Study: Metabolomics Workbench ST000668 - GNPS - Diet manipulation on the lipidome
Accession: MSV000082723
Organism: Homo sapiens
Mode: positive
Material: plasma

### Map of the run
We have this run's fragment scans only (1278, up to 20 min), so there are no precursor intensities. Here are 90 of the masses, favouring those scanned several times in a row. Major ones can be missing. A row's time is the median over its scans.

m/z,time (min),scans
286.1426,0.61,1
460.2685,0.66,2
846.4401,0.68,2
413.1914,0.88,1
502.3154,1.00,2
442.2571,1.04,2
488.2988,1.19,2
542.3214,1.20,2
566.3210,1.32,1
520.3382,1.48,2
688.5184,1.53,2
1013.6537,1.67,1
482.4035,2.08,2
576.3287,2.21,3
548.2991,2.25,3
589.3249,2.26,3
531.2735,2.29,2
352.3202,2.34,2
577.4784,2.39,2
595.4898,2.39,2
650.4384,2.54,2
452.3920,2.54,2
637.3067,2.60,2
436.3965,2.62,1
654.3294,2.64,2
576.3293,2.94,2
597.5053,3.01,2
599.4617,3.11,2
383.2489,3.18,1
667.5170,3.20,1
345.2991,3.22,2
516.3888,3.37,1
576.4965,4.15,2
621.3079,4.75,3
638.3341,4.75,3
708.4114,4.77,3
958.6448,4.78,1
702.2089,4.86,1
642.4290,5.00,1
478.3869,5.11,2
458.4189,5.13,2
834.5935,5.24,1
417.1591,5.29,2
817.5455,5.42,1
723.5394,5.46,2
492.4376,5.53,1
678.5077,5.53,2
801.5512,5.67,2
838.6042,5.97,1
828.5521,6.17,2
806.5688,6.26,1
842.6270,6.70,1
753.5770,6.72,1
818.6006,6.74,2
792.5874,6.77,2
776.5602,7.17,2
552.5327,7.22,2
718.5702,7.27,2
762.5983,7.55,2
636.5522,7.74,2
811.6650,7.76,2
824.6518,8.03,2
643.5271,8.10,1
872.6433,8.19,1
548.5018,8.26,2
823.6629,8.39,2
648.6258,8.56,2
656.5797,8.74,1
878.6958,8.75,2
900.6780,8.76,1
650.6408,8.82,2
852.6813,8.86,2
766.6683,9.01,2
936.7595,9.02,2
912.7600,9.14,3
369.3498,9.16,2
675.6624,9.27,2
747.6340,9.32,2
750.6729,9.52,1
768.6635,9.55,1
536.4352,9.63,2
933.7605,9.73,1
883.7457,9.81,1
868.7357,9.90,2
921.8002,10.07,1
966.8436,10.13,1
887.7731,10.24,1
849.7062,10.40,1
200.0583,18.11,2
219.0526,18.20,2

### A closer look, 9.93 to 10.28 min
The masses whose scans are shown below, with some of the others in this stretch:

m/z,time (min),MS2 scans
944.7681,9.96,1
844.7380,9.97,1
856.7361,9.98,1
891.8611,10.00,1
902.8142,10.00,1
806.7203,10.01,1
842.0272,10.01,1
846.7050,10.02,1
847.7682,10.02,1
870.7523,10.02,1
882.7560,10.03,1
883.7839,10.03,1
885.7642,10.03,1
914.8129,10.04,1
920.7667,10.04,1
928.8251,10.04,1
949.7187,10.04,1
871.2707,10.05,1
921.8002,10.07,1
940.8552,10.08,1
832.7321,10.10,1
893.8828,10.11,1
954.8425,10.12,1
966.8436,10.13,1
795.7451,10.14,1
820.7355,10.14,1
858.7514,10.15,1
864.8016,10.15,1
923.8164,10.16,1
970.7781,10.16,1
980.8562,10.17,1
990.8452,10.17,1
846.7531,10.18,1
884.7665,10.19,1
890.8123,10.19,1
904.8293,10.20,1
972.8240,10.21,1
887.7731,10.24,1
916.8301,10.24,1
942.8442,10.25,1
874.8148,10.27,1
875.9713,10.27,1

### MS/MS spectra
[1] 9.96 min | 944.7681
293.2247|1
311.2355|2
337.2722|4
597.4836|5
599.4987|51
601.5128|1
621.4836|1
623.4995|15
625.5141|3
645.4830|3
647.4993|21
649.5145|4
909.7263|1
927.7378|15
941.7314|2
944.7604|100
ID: Level 3: TG 58:10 | C61H98O6 | [M+NH4]+.
Assigned peaks: m/z 944.7604 precursor; m/z 927.7378 C61H99O6+ (NH3 lost); m/z 649.5145 C43H69O4+; m/z 647.4993 C43H67O4+; m/z 645.4830 C43H65O4+; m/z 625.5141 C41H69O4+; m/z 623.4995 C41H67O4+; m/z 599.4987 C39H67O4+; m/z 597.4836 C39H65O4+; m/z 337.2722 C21H37O3+; m/z 311.2355 C22H31O+

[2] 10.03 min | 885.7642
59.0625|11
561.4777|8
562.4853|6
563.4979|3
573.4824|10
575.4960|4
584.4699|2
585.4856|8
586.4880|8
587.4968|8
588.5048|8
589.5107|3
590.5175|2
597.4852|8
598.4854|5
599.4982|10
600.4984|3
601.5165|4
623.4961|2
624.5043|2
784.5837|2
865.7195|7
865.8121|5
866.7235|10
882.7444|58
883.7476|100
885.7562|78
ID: Ion formula C55H101N2O6+; adduct and structure open. Another ion of the same compound would help confirm this.

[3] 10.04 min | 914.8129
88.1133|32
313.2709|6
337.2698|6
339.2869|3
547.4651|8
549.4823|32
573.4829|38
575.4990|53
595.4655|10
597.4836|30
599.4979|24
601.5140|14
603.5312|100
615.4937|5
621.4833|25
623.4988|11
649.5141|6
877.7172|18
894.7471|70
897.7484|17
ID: Ion formula probably C58H108NO6+.
Assigned peaks: m/z 615.4937 C39H67O5+; m/z 603.5312 C39H71O4+; m/z 601.5140 C39H69O4+; m/z 599.4979 C39H67O4+; m/z 575.4990 C37H67O4+; m/z 573.4829 C37H65O4+; m/z 549.4823 C35H65O4+; m/z 313.2709 C19H37O3+

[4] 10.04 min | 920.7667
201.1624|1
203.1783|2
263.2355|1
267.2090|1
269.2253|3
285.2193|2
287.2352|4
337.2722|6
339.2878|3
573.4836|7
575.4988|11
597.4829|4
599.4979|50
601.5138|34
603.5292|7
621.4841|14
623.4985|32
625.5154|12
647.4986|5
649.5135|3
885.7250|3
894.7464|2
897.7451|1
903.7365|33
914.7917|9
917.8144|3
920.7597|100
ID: triacylglycerol; TG 56:8; C59H98O6; [M+NH4]+.
Assigned peaks: m/z 920.7597 precursor; m/z 903.7365 C59H99O6+ (NH3 lost); m/z 885.7250 C59H97O5+ (H2O + NH3 lost); m/z 649.5135 C43H69O4+; m/z 647.4986 C43H67O4+; m/z 625.5154 C41H69O4+; m/z 623.4985 C41H67O4+; m/z 621.4841 C41H65O4+; m/z 603.5292 C39H71O4+; m/z 601.5138 C39H69O4+; m/z 599.4979 C39H67O4+; m/z 597.4829 C39H65O4+; m/z 575.4988 C37H67O4+; m/z 573.4836 C37H65O4+; m/z 339.2878 C21H39O3+; m/z 337.2722 C21H37O3+; m/z 287.2352 C20H31O+; m/z 285.2193 C20H29O+; m/z 269.2253 C20H29+; m/z 203.1783 C15H23+

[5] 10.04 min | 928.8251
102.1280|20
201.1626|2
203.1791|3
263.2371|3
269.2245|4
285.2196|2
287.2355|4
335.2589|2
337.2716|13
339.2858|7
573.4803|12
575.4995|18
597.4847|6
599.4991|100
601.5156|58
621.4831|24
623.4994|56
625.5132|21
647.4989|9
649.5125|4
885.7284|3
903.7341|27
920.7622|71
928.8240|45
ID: Ion formula probably C59H110NO6+.

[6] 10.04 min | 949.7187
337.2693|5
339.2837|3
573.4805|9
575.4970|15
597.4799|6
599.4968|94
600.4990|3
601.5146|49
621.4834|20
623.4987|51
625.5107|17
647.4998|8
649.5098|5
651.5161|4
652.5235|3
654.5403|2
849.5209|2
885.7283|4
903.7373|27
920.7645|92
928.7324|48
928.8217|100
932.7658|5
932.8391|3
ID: Appears at about the same time as scan 1, and the two masses fit one molecule, C61H98O6, as [M+NH4]+ there and [M+Na]+ here. The ion is then C61H98NaO6+.

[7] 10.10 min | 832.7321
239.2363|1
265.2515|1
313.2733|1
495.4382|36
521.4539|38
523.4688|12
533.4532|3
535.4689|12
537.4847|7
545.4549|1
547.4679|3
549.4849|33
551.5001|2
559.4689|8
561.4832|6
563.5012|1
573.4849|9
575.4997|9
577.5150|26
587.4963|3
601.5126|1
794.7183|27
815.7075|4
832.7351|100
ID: Ion formula C52H98NO6+; adduct and structure open. Estimated probability 0.96. Likely class: Glycerolipids.
Assigned peaks: m/z 832.7351 precursor; m/z 815.7075 C52H95O6+ (NH3 lost); m/z 794.7183 C49H96NO6+ (C3H2 lost); m/z 577.5150 C37H69O4+; m/z 575.4997 C37H67O4+; m/z 573.4849 C37H65O4+; m/z 561.4832 C36H65O4+; m/z 559.4689 C36H63O4+; m/z 551.5001 C35H67O4+; m/z 549.4849 C35H65O4+; m/z 547.4679 C35H63O4+; m/z 537.4847 C34H65O4+; m/z 535.4689 C34H63O4+; m/z 533.4532 C34H61O4+; m/z 523.4688 C33H63O4+; m/z 521.4539 C33H61O4+; m/z 495.4382 C31H59O4+

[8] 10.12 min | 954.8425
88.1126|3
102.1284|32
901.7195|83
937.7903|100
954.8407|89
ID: Ion formula probably C61H112NO6+. This scan alone may not settle the call. Much of the strong signal is not assigned to this ion.

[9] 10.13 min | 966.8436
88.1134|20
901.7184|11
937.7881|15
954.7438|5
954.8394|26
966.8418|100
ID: Ion formula probably C62H112NO6+. This scan alone may not settle the call.

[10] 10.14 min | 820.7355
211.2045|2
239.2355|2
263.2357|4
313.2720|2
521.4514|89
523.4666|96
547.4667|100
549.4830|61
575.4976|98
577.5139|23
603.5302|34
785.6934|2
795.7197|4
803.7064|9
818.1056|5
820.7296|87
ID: triacylglycerol; TG 48:2; C51H94O6; [M+NH4]+.
Assigned peaks: m/z 820.7296 precursor; m/z 803.7064 C51H95O6+ (NH3 lost); m/z 603.5302 C39H71O4+; m/z 577.5139 C37H69O4+; m/z 549.4830 C35H65O4+; m/z 547.4667 C35H63O4+; m/z 521.4514 C33H61O4+; m/z 263.2357 C18H31O+

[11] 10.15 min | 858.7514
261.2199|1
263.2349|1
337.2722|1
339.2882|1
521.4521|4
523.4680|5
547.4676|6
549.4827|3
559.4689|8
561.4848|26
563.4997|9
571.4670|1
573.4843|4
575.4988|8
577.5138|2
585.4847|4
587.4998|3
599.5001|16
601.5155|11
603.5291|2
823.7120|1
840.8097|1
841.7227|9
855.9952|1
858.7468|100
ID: triacylglycerol; TG 51:4; C54H96O6; [M+NH4]+.
Assigned peaks: m/z 858.7468 precursor; m/z 841.7227 C54H97O6+ (NH3 lost); m/z 823.7120 C54H95O5+ (H2O + NH3 lost); m/z 603.5291 C39H71O4+; m/z 601.5155 C39H69O4+; m/z 599.5001 C39H67O4+; m/z 587.4998 C38H67O4+; m/z 585.4847 C38H65O4+; m/z 577.5138 C37H69O4+; m/z 575.4988 C37H67O4+; m/z 573.4843 C37H65O4+; m/z 563.4997 C36H67O4+; m/z 561.4848 C36H65O4+; m/z 559.4689 C36H63O4+; m/z 549.4827 C35H65O4+; m/z 547.4676 C35H63O4+; m/z 523.4680 C33H63O4+; m/z 521.4521 C33H61O4+

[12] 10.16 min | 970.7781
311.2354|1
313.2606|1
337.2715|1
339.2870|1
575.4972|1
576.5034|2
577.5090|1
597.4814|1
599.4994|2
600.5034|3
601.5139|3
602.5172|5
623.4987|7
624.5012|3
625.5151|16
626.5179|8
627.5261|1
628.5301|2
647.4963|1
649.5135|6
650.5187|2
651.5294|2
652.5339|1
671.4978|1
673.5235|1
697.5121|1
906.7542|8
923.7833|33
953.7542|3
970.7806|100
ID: Ion formula probably C63H104NO6+.

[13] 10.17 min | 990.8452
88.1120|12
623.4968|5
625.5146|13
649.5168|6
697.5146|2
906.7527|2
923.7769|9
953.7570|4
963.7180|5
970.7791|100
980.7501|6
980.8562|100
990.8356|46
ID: Ion formula probably C64H112NO6+. This scan alone may not settle the call. Much of the strong signal is not assigned to this ion.

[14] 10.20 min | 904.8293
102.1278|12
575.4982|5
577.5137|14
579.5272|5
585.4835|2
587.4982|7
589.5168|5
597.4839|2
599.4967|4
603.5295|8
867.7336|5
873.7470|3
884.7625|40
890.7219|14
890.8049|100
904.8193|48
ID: Ion formula C57H110NO6+; adduct and structure open. This scan alone may not settle the call.

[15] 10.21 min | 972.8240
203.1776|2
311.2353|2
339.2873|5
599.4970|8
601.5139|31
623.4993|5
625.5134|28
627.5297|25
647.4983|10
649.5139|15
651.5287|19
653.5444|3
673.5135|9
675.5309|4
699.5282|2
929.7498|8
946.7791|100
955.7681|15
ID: Ion formula probably C58H111NNaO8+. Another ion of the same compound would help confirm this.

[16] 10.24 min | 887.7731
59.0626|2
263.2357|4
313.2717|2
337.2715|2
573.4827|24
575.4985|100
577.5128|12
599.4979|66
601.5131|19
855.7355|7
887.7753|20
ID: Ion formula probably C55H103N2O6+. Another ion of the same compound would help confirm this. Estimated probability 0.69.
Assigned peaks: m/z 887.7753 precursor; m/z 577.5128 C32H69N2O6+; m/z 263.2357 C18H31O+

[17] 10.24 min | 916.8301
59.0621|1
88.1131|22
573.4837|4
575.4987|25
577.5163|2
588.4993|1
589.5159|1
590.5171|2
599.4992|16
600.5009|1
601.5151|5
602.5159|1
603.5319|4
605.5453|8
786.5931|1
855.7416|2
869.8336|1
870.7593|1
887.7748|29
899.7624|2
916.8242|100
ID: Ion formula probably C58H110NO6+.

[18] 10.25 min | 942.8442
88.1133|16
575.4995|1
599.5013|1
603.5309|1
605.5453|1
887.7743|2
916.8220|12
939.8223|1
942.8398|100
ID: Ion formula probably C60H112NO6+. This scan alone may not settle the call.

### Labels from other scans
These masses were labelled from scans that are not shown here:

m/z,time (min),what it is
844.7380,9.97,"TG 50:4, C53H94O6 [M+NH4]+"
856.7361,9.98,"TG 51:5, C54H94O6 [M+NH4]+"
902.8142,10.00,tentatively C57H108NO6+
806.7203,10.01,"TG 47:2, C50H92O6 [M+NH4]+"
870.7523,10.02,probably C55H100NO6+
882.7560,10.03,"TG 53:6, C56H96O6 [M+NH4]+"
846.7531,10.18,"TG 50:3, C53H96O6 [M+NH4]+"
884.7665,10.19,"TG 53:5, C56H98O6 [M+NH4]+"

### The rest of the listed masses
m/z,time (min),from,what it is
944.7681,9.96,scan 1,"TG 58:10, C61H98O6 [M+NH4]+"
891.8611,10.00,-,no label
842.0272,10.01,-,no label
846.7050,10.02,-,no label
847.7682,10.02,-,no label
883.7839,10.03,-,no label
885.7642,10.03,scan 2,probably C55H101N2O6+
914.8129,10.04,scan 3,tentatively C58H108NO6+
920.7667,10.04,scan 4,"TG 56:8, C59H98O6 [M+NH4]+"
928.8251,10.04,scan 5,tentatively C59H110NO6+
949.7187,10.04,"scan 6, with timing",probably [M+Na]+ of the molecule that gives 944.7681 (TG 58:10)
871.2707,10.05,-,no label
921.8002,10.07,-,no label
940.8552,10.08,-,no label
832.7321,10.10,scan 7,C52H98NO6+
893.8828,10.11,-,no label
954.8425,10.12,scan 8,tentatively C61H112NO6+ (the spectrum may be mixed)
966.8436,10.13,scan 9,tentatively C62H112NO6+
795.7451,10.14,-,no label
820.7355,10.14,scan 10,"TG 48:2, C51H94O6 [M+NH4]+"
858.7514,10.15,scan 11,"TG 51:4, C54H96O6 [M+NH4]+"
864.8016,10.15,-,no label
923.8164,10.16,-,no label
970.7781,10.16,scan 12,tentatively C63H104NO6+
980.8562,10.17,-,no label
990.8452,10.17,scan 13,tentatively C64H112NO6+ (the spectrum may be mixed)
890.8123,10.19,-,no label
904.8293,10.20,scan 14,probably C57H110NO6+
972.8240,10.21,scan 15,tentatively C58H111NNaO8+
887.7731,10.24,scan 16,tentatively C55H103N2O6+
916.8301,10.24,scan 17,tentatively C58H110NO6+
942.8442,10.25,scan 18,tentatively C60H112NO6+
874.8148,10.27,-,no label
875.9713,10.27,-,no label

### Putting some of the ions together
- At 9.96 min, 2 masses probably come from one molecule, TG 58:10 (C61H98O6): 944.7681 [M+NH4]+ and 949.7187 [M+Na]+.